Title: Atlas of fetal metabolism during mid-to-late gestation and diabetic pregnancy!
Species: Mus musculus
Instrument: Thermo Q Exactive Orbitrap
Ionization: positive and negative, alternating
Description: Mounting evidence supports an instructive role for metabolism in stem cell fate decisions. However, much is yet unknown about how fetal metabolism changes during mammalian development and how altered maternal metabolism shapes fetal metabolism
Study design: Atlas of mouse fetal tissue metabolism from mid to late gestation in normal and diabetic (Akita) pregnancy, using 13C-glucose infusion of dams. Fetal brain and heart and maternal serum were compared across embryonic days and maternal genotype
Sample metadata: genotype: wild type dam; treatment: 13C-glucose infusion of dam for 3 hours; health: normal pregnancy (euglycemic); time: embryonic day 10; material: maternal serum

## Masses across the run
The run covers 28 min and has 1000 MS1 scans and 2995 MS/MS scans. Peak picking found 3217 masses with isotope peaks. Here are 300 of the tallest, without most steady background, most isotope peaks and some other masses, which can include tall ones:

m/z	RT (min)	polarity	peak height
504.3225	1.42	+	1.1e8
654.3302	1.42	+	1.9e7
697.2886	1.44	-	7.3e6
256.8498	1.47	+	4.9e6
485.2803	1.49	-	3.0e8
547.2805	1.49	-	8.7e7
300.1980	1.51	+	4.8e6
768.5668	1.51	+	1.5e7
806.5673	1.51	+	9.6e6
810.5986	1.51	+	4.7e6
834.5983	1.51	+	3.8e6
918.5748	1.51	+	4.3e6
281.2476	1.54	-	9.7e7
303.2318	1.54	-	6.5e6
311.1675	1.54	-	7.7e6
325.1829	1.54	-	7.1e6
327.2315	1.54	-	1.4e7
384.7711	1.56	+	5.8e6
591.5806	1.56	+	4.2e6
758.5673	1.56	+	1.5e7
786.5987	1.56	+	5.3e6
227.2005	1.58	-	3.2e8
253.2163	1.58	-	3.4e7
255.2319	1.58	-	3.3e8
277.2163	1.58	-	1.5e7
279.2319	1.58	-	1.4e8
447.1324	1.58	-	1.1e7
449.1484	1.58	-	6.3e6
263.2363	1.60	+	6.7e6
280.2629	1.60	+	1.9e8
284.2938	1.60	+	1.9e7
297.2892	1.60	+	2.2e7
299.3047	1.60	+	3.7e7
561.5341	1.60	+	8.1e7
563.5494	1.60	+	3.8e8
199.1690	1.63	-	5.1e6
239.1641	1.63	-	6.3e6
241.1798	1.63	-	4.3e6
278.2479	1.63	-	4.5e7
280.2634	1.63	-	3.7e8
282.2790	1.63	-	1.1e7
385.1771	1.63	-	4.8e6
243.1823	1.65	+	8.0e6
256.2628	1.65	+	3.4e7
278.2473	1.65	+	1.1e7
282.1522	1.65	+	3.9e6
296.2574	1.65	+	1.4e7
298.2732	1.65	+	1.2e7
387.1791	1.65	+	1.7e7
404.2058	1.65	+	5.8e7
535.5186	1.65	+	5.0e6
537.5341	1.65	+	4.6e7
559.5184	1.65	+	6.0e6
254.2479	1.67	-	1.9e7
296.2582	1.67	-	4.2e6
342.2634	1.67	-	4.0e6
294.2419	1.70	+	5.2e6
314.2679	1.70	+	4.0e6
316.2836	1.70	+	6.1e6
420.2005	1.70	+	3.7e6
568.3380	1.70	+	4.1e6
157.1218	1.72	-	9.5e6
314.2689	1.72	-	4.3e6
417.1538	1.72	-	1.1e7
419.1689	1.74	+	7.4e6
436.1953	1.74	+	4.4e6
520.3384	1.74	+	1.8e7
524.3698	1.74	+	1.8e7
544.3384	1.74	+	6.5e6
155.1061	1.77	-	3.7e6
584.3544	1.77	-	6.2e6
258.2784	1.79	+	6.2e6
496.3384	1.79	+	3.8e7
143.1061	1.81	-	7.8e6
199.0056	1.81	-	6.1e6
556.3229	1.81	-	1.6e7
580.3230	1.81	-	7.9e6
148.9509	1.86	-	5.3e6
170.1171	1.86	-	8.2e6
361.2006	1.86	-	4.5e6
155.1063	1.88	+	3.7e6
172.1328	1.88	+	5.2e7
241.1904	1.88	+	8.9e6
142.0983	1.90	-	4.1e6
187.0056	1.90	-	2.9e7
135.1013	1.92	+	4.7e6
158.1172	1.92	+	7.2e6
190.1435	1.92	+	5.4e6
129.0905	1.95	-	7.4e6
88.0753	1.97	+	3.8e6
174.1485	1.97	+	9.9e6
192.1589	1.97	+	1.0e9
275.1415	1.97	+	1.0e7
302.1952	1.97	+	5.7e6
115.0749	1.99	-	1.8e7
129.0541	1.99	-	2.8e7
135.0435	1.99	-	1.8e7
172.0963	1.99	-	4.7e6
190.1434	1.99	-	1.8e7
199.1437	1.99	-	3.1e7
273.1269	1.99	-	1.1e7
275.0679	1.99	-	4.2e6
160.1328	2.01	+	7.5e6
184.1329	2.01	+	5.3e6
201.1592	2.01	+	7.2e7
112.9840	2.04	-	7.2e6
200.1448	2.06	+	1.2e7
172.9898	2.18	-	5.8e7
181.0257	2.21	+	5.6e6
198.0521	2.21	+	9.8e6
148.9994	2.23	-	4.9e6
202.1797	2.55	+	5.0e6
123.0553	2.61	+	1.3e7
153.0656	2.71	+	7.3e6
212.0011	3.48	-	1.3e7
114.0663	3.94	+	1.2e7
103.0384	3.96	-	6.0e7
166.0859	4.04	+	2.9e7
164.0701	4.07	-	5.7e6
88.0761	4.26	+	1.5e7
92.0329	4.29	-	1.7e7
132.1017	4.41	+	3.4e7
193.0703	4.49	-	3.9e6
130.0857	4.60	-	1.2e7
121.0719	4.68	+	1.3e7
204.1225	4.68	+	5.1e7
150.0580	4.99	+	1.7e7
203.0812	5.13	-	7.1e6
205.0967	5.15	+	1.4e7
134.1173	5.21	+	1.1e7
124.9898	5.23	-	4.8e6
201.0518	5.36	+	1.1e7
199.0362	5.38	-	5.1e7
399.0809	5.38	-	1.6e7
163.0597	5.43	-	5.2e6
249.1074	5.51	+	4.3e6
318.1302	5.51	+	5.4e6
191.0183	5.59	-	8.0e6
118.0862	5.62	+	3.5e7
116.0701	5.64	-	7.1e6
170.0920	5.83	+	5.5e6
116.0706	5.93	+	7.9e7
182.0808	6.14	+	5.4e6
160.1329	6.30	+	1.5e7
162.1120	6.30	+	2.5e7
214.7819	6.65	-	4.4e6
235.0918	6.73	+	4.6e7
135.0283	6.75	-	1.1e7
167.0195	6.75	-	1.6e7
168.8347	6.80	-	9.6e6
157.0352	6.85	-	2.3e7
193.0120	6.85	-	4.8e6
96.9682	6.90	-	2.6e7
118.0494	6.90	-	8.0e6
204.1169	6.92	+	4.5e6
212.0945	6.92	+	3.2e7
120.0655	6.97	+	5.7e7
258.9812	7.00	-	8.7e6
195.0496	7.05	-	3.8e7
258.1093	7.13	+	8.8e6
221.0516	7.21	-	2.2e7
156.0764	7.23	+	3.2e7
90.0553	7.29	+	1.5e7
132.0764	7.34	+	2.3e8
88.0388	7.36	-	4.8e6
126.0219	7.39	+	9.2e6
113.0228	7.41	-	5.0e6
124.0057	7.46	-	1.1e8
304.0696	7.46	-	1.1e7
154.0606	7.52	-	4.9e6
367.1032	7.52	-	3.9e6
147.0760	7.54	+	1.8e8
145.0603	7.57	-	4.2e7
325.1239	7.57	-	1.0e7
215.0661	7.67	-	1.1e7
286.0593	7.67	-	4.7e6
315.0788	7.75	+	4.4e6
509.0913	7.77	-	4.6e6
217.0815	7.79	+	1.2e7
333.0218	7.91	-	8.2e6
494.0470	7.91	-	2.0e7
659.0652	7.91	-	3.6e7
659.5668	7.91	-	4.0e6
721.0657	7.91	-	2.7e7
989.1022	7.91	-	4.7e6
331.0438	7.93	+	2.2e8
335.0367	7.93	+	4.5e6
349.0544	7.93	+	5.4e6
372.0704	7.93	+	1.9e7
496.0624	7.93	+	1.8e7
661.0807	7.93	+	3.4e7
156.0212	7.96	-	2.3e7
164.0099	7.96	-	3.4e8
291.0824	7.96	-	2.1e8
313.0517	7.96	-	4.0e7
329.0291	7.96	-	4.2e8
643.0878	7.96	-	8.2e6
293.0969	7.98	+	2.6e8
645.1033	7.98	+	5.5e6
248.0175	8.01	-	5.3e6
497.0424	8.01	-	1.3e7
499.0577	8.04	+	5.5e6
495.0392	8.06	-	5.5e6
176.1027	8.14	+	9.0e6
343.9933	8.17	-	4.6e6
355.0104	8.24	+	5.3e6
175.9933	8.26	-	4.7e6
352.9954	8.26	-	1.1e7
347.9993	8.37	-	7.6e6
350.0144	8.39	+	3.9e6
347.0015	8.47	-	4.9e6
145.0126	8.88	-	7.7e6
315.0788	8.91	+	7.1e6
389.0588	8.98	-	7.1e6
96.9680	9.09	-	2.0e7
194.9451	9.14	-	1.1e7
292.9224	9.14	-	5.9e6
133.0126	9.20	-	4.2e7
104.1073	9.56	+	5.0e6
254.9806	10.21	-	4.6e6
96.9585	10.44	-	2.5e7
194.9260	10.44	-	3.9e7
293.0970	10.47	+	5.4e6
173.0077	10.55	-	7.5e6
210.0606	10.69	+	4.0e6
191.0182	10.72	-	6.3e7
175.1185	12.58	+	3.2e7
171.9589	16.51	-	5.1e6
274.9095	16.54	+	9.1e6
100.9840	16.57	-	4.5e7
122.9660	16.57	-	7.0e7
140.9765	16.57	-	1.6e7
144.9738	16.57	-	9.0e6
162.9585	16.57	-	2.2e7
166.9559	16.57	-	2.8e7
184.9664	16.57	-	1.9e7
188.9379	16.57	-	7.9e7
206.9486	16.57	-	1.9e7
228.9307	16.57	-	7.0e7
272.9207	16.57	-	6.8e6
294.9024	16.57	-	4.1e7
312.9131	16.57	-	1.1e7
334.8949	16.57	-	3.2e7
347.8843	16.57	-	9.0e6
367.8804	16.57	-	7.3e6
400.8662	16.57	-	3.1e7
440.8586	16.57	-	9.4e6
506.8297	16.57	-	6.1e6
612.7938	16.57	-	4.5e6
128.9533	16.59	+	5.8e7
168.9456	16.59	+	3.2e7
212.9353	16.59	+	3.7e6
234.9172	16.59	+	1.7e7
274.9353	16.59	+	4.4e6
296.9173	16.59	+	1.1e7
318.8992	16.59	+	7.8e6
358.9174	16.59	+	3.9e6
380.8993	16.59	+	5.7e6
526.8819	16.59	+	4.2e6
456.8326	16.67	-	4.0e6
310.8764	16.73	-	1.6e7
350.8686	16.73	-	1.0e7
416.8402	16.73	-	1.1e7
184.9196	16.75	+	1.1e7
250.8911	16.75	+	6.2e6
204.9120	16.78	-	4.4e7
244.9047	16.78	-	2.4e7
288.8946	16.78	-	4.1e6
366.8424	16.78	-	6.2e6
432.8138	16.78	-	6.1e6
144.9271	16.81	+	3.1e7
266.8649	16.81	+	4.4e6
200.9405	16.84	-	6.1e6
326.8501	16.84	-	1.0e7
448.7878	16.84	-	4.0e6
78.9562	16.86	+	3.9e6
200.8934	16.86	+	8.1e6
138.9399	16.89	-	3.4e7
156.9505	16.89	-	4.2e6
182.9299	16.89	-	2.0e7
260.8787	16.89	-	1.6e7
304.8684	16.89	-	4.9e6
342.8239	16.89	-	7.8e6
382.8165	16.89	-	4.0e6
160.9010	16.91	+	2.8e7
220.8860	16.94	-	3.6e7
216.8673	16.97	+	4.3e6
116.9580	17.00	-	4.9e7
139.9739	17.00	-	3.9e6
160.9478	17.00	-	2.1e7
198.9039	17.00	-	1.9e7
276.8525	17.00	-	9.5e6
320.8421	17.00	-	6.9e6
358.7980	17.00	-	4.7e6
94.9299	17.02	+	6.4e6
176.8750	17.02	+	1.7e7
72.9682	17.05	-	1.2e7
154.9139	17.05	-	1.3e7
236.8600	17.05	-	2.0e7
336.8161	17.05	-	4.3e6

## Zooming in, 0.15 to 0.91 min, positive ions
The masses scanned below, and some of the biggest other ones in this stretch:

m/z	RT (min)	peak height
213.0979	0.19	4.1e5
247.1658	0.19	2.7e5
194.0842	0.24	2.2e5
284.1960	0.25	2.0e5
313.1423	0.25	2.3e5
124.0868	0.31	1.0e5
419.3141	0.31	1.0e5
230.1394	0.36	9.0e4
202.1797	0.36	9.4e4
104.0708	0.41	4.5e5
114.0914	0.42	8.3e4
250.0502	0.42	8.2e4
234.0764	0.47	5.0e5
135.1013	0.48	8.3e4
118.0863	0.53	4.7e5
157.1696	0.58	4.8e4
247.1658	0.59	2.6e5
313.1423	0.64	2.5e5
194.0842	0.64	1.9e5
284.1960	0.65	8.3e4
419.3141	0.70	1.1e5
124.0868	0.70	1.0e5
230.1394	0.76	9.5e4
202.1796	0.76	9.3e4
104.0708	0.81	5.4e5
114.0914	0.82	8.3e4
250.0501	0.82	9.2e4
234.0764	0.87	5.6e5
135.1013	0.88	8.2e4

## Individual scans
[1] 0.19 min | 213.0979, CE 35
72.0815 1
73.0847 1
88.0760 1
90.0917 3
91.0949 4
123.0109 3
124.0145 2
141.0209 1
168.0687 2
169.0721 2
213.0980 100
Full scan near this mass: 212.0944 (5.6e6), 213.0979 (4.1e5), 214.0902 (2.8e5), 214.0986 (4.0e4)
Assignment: The ion is C7H18NO4S+. Likely class: Organic sulfonic acids and derivatives. What was isolated is the M+1 isotope of that ion.

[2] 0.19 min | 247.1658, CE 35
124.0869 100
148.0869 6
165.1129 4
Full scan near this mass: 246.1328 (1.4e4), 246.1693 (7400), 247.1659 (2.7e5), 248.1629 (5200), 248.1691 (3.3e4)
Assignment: Ion formula probably C12H19N6+.
Peaks:
  124.0869 C6H10N3+
  148.0869 C8H10N3+ (C4H9N3 lost)
  165.1129 C8H13N4+ (C4H6N2 lost)

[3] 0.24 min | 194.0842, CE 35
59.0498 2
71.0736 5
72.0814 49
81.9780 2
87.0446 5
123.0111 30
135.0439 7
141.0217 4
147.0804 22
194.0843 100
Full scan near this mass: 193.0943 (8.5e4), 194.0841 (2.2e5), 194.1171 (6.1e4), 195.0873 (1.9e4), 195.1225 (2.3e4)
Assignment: Ion formula probably C7H16NO3S+.
Peaks:
  59.0498 C3H7O+
  72.0814 C4H10N+
  87.0446 C4H7O2+
  123.0111 C3H7O3S+ (C4H9N lost)
  194.0843 C7H16NO3S+ (precursor)

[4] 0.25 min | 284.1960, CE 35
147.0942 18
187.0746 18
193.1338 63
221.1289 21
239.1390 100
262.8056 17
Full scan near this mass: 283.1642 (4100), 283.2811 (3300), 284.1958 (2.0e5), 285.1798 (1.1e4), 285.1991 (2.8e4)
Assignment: Ion formula probably C14H26N3O3+.
Peaks:
  193.1338 C11H17N2O+ (C3H9NO2 lost)
  221.1289 C12H17N2O2+
  239.1390 C12H19N2O3+ (C2H7N lost)

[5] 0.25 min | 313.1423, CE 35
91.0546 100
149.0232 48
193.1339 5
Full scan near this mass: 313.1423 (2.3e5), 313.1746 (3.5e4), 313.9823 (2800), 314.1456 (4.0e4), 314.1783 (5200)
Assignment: [M+H]+ of C19H20O4; probably Benzyl butyl phthalate, CCCCOC(=O)c1ccccc1C(=O)OCc1ccccc1 or a near isomer.
Peaks:
  91.0546 C7H7+
  149.0232 C8H5O3+

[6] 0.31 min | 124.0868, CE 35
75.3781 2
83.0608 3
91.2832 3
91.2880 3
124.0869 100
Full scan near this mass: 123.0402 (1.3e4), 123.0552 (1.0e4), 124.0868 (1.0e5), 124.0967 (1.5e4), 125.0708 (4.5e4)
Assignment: The ion is C6H10N3+. A better scan would help confirm this.

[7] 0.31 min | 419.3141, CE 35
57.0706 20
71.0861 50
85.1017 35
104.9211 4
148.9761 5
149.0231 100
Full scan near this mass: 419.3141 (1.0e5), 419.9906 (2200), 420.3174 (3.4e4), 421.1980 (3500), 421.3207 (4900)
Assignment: Ion C26H43O4+, likely [M+H]+ of C26H42O4; structure open.
Peaks:
  57.0706 C4H9+
  71.0861 C5H11+
  85.1017 C6H13+
  149.0231 C8H5O3+

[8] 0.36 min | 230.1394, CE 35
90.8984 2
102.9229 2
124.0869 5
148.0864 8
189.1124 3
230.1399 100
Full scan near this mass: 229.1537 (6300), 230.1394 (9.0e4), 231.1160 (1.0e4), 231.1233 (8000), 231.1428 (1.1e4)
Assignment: The ion is C12H16N5+. A better scan would help confirm this.
Peaks:
  124.0869 C6H10N3+
  148.0864 C8H10N3+ (C4H6N2 lost)
  189.1124 C10H13N4+ (C2H3N lost)
  230.1399 C12H16N5+ (precursor)

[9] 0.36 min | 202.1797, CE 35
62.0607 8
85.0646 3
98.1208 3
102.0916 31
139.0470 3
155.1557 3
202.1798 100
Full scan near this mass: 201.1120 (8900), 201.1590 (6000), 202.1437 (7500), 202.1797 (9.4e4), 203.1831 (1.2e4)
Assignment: Likely 4-Hydroxy-1-(2-hydroxyethyl)-2,2,6,6-tetramethylpiperidine, CC1(C)CC(O)CC(C)(C)N1CCO (C11H23NO2, [M+H]+).
Candidates for C11H23NO2 [M+H]+, with the chance of each:
  4-Hydroxy-1-(2-hydroxyethyl)-2,2,6,6-tetramethylpiperidine, CC1(C)CC(O)CC(C)(C)N1CCO (0.77)
  1-(2-hydroxyethyl)-2,2,5,6-tetramethylpiperidin-4-ol, CC1C(O)CC(C)(C)N(CCO)C1C (0.04)
  1-(2-hydroxyethyl)-2,2,5,5-tetramethylpiperidin-4-ol, CC1(C)CN(CCO)C(C)(C)CC1O (0.04)
  not listed (0.15)
Peaks:
  62.0607 C2H8NO+
  85.0646 C5H9O+
  102.0916 C5H12NO+
  202.1798 C11H24NO2+ (precursor)

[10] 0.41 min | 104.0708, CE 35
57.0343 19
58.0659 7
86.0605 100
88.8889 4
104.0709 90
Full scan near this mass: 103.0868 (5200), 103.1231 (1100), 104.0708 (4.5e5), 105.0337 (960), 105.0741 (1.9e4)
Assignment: [M+H]+ of C4H9NO2; a weak lead is 3-aminoisobutanoic acid, CC(CN)C(=O)O or something close to it.
Candidates for C4H9NO2 [M+H]+, with the chance of each:
  3-aminoisobutanoic acid, CC(CN)C(=O)O (0.40)
  not listed (0.60)
Peaks:
  57.0343 C3H5O+ (CH5NO lost)
  58.0659 C3H8N+ (CH2O2 lost)
  86.0605 C4H8NO+ (H2O lost)
  104.0709 C4H10NO2+ (precursor)

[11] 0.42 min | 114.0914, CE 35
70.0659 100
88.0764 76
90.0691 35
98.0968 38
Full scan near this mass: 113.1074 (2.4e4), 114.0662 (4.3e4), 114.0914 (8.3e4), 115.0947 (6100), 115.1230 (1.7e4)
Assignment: Ion C6H12NO+, likely [M+H]+ of C6H11NO; structure open.
Candidates for C6H13NO2 [M+H-H2O]+, with the chance of each:
  4-(2-Hydroxyethyl)morpholine, OCCN1CCOCC1 (0.10)
  not listed (0.90)
Peaks:
  70.0659 C4H8N+ (C2H4O lost)
  88.0764 C4H10NO+ (C2H2 lost)

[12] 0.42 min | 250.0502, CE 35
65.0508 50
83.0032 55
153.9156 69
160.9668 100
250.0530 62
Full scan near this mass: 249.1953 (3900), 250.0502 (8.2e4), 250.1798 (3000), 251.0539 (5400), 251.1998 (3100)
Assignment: Ion formula probably C7H17KNO4S+. Another ion of the same compound would help confirm this.

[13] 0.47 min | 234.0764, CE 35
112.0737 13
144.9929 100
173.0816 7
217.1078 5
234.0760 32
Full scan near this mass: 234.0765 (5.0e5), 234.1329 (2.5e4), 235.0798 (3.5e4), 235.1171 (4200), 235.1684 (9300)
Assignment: Tentatively C[N+](C)(CCO)CCCS(=O)(=O)[O-] (C7H17NO4S, [M+Na]+).
Candidates for C7H17NO4S [M+Na]+, with the chance of each:
  C[N+](C)(CCO)CCCS(=O)(=O)[O-] (0.59)
  not listed (0.41)
Peaks:
  112.0737 C4H11NNaO+
  144.9929 C3H6NaO3S+ (C4H11NO lost)
  234.0760 C7H17NNaO4S+ (precursor)

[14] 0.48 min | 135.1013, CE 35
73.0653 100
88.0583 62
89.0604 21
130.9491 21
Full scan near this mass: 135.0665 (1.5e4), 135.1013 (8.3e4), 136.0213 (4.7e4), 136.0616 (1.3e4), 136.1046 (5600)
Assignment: [M+H]+ of C6H14O3; a weak lead is 2-(2-Ethoxyethoxy)ethanol, CCOCCOCCO or something close to it. Likely class: Organooxygen compounds.
Candidates for C6H14O3 [M+H]+, with the chance of each:
  2-(2-Ethoxyethoxy)ethanol, CCOCCOCCO (0.48)
  not listed (0.52)
Peaks:
  73.0653 C4H9O+ (C2H6O2 lost)

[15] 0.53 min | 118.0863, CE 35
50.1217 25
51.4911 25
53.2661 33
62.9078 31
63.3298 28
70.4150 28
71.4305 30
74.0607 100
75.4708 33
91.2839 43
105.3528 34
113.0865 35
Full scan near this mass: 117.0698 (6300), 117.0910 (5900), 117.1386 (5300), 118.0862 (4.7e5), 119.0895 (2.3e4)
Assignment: The ion is C5H12NO2+. Much of the strong signal is not assigned to this ion.

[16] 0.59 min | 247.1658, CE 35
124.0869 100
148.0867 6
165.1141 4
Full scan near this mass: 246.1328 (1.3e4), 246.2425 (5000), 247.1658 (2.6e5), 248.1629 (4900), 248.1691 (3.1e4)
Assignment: Ion formula probably C12H19N6+.
Peaks:
  124.0869 C6H10N3+
  148.0867 C8H10N3+ (C4H9N3 lost)
  165.1141 C8H13N4+ (C4H6N2 lost)

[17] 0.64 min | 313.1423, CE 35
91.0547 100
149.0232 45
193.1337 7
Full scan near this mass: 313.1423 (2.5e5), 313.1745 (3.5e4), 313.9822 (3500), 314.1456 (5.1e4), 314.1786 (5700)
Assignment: [M+H]+ of C19H20O4; probably Benzyl butyl phthalate, CCCCOC(=O)c1ccccc1C(=O)OCc1ccccc1 or a near isomer. Likely class: Benzene and substituted derivatives.
Peaks:
  91.0547 C7H7+
  149.0232 C8H5O3+

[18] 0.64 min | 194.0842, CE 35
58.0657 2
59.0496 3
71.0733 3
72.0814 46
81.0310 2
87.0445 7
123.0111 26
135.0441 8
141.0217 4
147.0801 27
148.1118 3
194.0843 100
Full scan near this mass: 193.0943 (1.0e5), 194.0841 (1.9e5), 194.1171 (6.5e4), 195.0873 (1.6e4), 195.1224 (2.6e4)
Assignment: Ion formula probably C7H16NO3S+.
Peaks:
  58.0657 C3H8N+
  59.0496 C3H7O+
  72.0814 C4H10N+
  87.0445 C4H7O2+
  123.0111 C3H7O3S+ (C4H9N lost)
  194.0843 C7H16NO3S+ (precursor)

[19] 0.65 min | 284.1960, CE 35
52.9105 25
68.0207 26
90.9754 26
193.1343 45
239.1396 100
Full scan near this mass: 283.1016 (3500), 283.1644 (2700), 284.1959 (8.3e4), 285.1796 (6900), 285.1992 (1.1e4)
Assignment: Ion formula probably C14H26N3O3+. A better scan would help confirm this.
Peaks:
  193.1343 C11H17N2O+ (C3H9NO2 lost)
  239.1396 C12H19N2O3+ (C2H7N lost)

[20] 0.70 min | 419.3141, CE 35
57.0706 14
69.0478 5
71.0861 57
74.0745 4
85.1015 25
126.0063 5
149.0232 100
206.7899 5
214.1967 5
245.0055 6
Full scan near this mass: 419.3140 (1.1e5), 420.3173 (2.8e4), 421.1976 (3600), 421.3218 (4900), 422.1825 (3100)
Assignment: Ion C26H43O4+, likely [M+H]+ of C26H42O4; structure open.
Peaks:
  57.0706 C4H9+
  71.0861 C5H11+
  85.1015 C6H13+
  149.0232 C8H5O3+

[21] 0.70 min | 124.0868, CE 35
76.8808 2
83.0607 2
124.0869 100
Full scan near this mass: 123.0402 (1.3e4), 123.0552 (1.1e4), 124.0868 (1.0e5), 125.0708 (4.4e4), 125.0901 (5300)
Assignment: The ion is C6H10N3+. A better scan would help confirm this.

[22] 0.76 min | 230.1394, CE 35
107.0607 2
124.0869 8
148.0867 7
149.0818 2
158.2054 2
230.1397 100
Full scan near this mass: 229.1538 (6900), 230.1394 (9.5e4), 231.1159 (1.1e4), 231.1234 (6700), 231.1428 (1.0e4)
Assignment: The ion is C12H16N5+. A better scan would help confirm this.
Peaks:
  107.0607 C6H7N2+
  124.0869 C6H10N3+
  148.0867 C8H10N3+ (C4H6N2 lost)
  149.0818 C7H9N4+ (C5H7N lost)
  230.1397 C12H16N5+ (precursor)

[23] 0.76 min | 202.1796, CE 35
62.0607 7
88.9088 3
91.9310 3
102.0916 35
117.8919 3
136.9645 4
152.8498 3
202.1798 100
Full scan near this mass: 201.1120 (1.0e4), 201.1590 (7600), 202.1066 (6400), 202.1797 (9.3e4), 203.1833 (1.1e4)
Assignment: Likely 4-Hydroxy-1-(2-hydroxyethyl)-2,2,6,6-tetramethylpiperidine, CC1(C)CC(O)CC(C)(C)N1CCO (C11H23NO2, [M+H]+).
Candidates for C11H23NO2 [M+H]+, with the chance of each:
  4-Hydroxy-1-(2-hydroxyethyl)-2,2,6,6-tetramethylpiperidine, CC1(C)CC(O)CC(C)(C)N1CCO (0.72)
  not listed (0.28)
Peaks:
  62.0607 C2H8NO+
  102.0916 C5H12NO+
  202.1798 C11H24NO2+ (precursor)

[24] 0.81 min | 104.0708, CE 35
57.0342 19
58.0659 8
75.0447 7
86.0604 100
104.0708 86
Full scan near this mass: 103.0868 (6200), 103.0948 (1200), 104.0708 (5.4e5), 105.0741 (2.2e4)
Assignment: [M+H]+ of C4H9NO2; a weak lead is 3-aminoisobutanoic acid, CC(CN)C(=O)O or something close to it.
Candidates for C4H9NO2 [M+H]+, with the chance of each:
  3-aminoisobutanoic acid, CC(CN)C(=O)O (0.40)
  not listed (0.60)
Peaks:
  57.0342 C3H5O+ (CH5NO lost)
  58.0659 C3H8N+ (CH2O2 lost)
  75.0447 C3H7O2+ (CH3N lost)
  86.0604 C4H8NO+ (H2O lost)
  104.0708 C4H10NO2+ (precursor)

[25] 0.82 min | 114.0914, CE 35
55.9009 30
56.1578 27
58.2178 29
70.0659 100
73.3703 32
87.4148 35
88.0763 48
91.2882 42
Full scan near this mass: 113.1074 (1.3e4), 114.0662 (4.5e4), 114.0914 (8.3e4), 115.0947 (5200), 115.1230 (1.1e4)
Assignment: The ion is C6H12NO+. Much of the strong signal is not assigned to this ion.

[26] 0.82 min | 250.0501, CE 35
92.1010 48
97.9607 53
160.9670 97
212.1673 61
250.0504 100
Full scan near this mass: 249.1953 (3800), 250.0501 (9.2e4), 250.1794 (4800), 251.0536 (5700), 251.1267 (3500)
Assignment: Ion formula probably C7H17KNO4S+. Another ion of the same compound would help confirm this.

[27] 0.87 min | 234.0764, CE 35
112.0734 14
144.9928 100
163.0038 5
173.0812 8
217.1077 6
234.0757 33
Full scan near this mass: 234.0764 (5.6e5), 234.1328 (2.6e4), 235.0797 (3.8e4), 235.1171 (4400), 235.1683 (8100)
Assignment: Tentatively C[N+](C)(CCO)CCCS(=O)(=O)[O-] (C7H17NO4S, [M+Na]+).
Candidates for C7H17NO4S [M+Na]+, with the chance of each:
  C[N+](C)(CCO)CCCS(=O)(=O)[O-] (0.59)
  not listed (0.41)
Peaks:
  112.0734 C4H11NNaO+
  144.9928 C3H6NaO3S+ (C4H11NO lost)
  163.0038 C3H8NaO4S+ (C4H9N lost)
  234.0757 C7H17NNaO4S+ (precursor)

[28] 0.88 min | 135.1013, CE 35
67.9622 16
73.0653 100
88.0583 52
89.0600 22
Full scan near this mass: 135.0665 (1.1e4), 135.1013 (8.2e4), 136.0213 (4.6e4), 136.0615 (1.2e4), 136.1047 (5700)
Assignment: [M+H]+ of C6H14O3; a weak lead is 2-(2-Ethoxyethoxy)ethanol, CCOCCOCCO or something close to it.
Candidates for C6H14O3 [M+H]+, with the chance of each:
  2-(2-Ethoxyethoxy)ethanol, CCOCCOCCO (0.48)
  not listed (0.52)
Peaks:
  73.0653 C4H9O+ (C2H6O2 lost)

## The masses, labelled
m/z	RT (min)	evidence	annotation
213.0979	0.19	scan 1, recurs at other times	perhaps an isotope peak of C7H18NO4S+ (perhaps background, or a peak's tail)
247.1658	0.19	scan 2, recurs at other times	tentatively C12H19N6+ (perhaps background, or a peak's tail)
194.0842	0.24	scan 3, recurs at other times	tentatively C7H16NO3S+ (perhaps background, or a peak's tail)
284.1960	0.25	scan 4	tentatively C14H26N3O3+
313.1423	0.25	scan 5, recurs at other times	likely Benzyl butyl phthalate or an isomer, C19H20O4 [M+H]+, usually a lab contaminant (perhaps background, or a peak's tail)
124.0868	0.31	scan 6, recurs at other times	probably C6H10N3+ (perhaps background, or a peak's tail)
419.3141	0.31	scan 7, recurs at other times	probably C26H42O4 [M+H]+ (perhaps background, or a peak's tail)
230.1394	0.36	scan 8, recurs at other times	probably C12H16N5+ (perhaps background, or a peak's tail)
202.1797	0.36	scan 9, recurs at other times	likely 4-Hydroxy-1-(2-hydroxyethyl)-2,2,6,6-tetramethylpiperidine, C11H23NO2 [M+H]+, usually a lab contaminant (perhaps background, or a peak's tail)
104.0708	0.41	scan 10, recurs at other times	tentatively 3-aminoisobutanoic acid or an isomer, C4H9NO2 [M+H]+ (perhaps background, or a peak's tail)
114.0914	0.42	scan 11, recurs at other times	probably C6H11NO [M+H]+ (perhaps background, or a peak's tail)
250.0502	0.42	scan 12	tentatively C7H17KNO4S+
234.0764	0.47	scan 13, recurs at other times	tentatively C[N+](C)(CCO)CCCS(=O)(=O)[O-], C7H17NO4S [M+Na]+, usually a lab contaminant (perhaps background, or a peak's tail)
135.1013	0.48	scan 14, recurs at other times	tentatively 2-(2-Ethoxyethoxy)ethanol or an isomer, C6H14O3 [M+H]+, usually a lab contaminant (perhaps background, or a peak's tail)
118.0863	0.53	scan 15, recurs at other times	probably C5H12NO2+ (the spectrum may be mixed) (perhaps background, or a peak's tail)
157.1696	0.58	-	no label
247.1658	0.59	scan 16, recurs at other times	tentatively C12H19N6+ (perhaps background, or a peak's tail)
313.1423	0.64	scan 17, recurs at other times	likely Benzyl butyl phthalate or an isomer, C19H20O4 [M+H]+, usually a lab contaminant (perhaps background, or a peak's tail)
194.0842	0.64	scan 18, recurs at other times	tentatively C7H16NO3S+ (perhaps background, or a peak's tail)
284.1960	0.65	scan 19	tentatively C14H26N3O3+
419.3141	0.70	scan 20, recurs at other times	probably C26H42O4 [M+H]+ (perhaps background, or a peak's tail)
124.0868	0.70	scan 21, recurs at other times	probably C6H10N3+ (perhaps background, or a peak's tail)
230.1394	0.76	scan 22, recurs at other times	probably C12H16N5+ (perhaps background, or a peak's tail)
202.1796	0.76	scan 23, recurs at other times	likely 4-Hydroxy-1-(2-hydroxyethyl)-2,2,6,6-tetramethylpiperidine, C11H23NO2 [M+H]+, usually a lab contaminant (perhaps background, or a peak's tail)
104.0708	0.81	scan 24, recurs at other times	tentatively 3-aminoisobutanoic acid or an isomer, C4H9NO2 [M+H]+ (perhaps background, or a peak's tail)
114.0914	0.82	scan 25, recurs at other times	probably C6H12NO+ (the spectrum may be mixed) (perhaps background, or a peak's tail)
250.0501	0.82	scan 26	tentatively C7H17KNO4S+
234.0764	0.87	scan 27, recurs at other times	tentatively C[N+](C)(CCO)CCCS(=O)(=O)[O-], C7H17NO4S [M+Na]+, usually a lab contaminant (perhaps background, or a peak's tail)
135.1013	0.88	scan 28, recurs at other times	tentatively 2-(2-Ethoxyethoxy)ethanol or an isomer, C6H14O3 [M+H]+, usually a lab contaminant (perhaps background, or a peak's tail)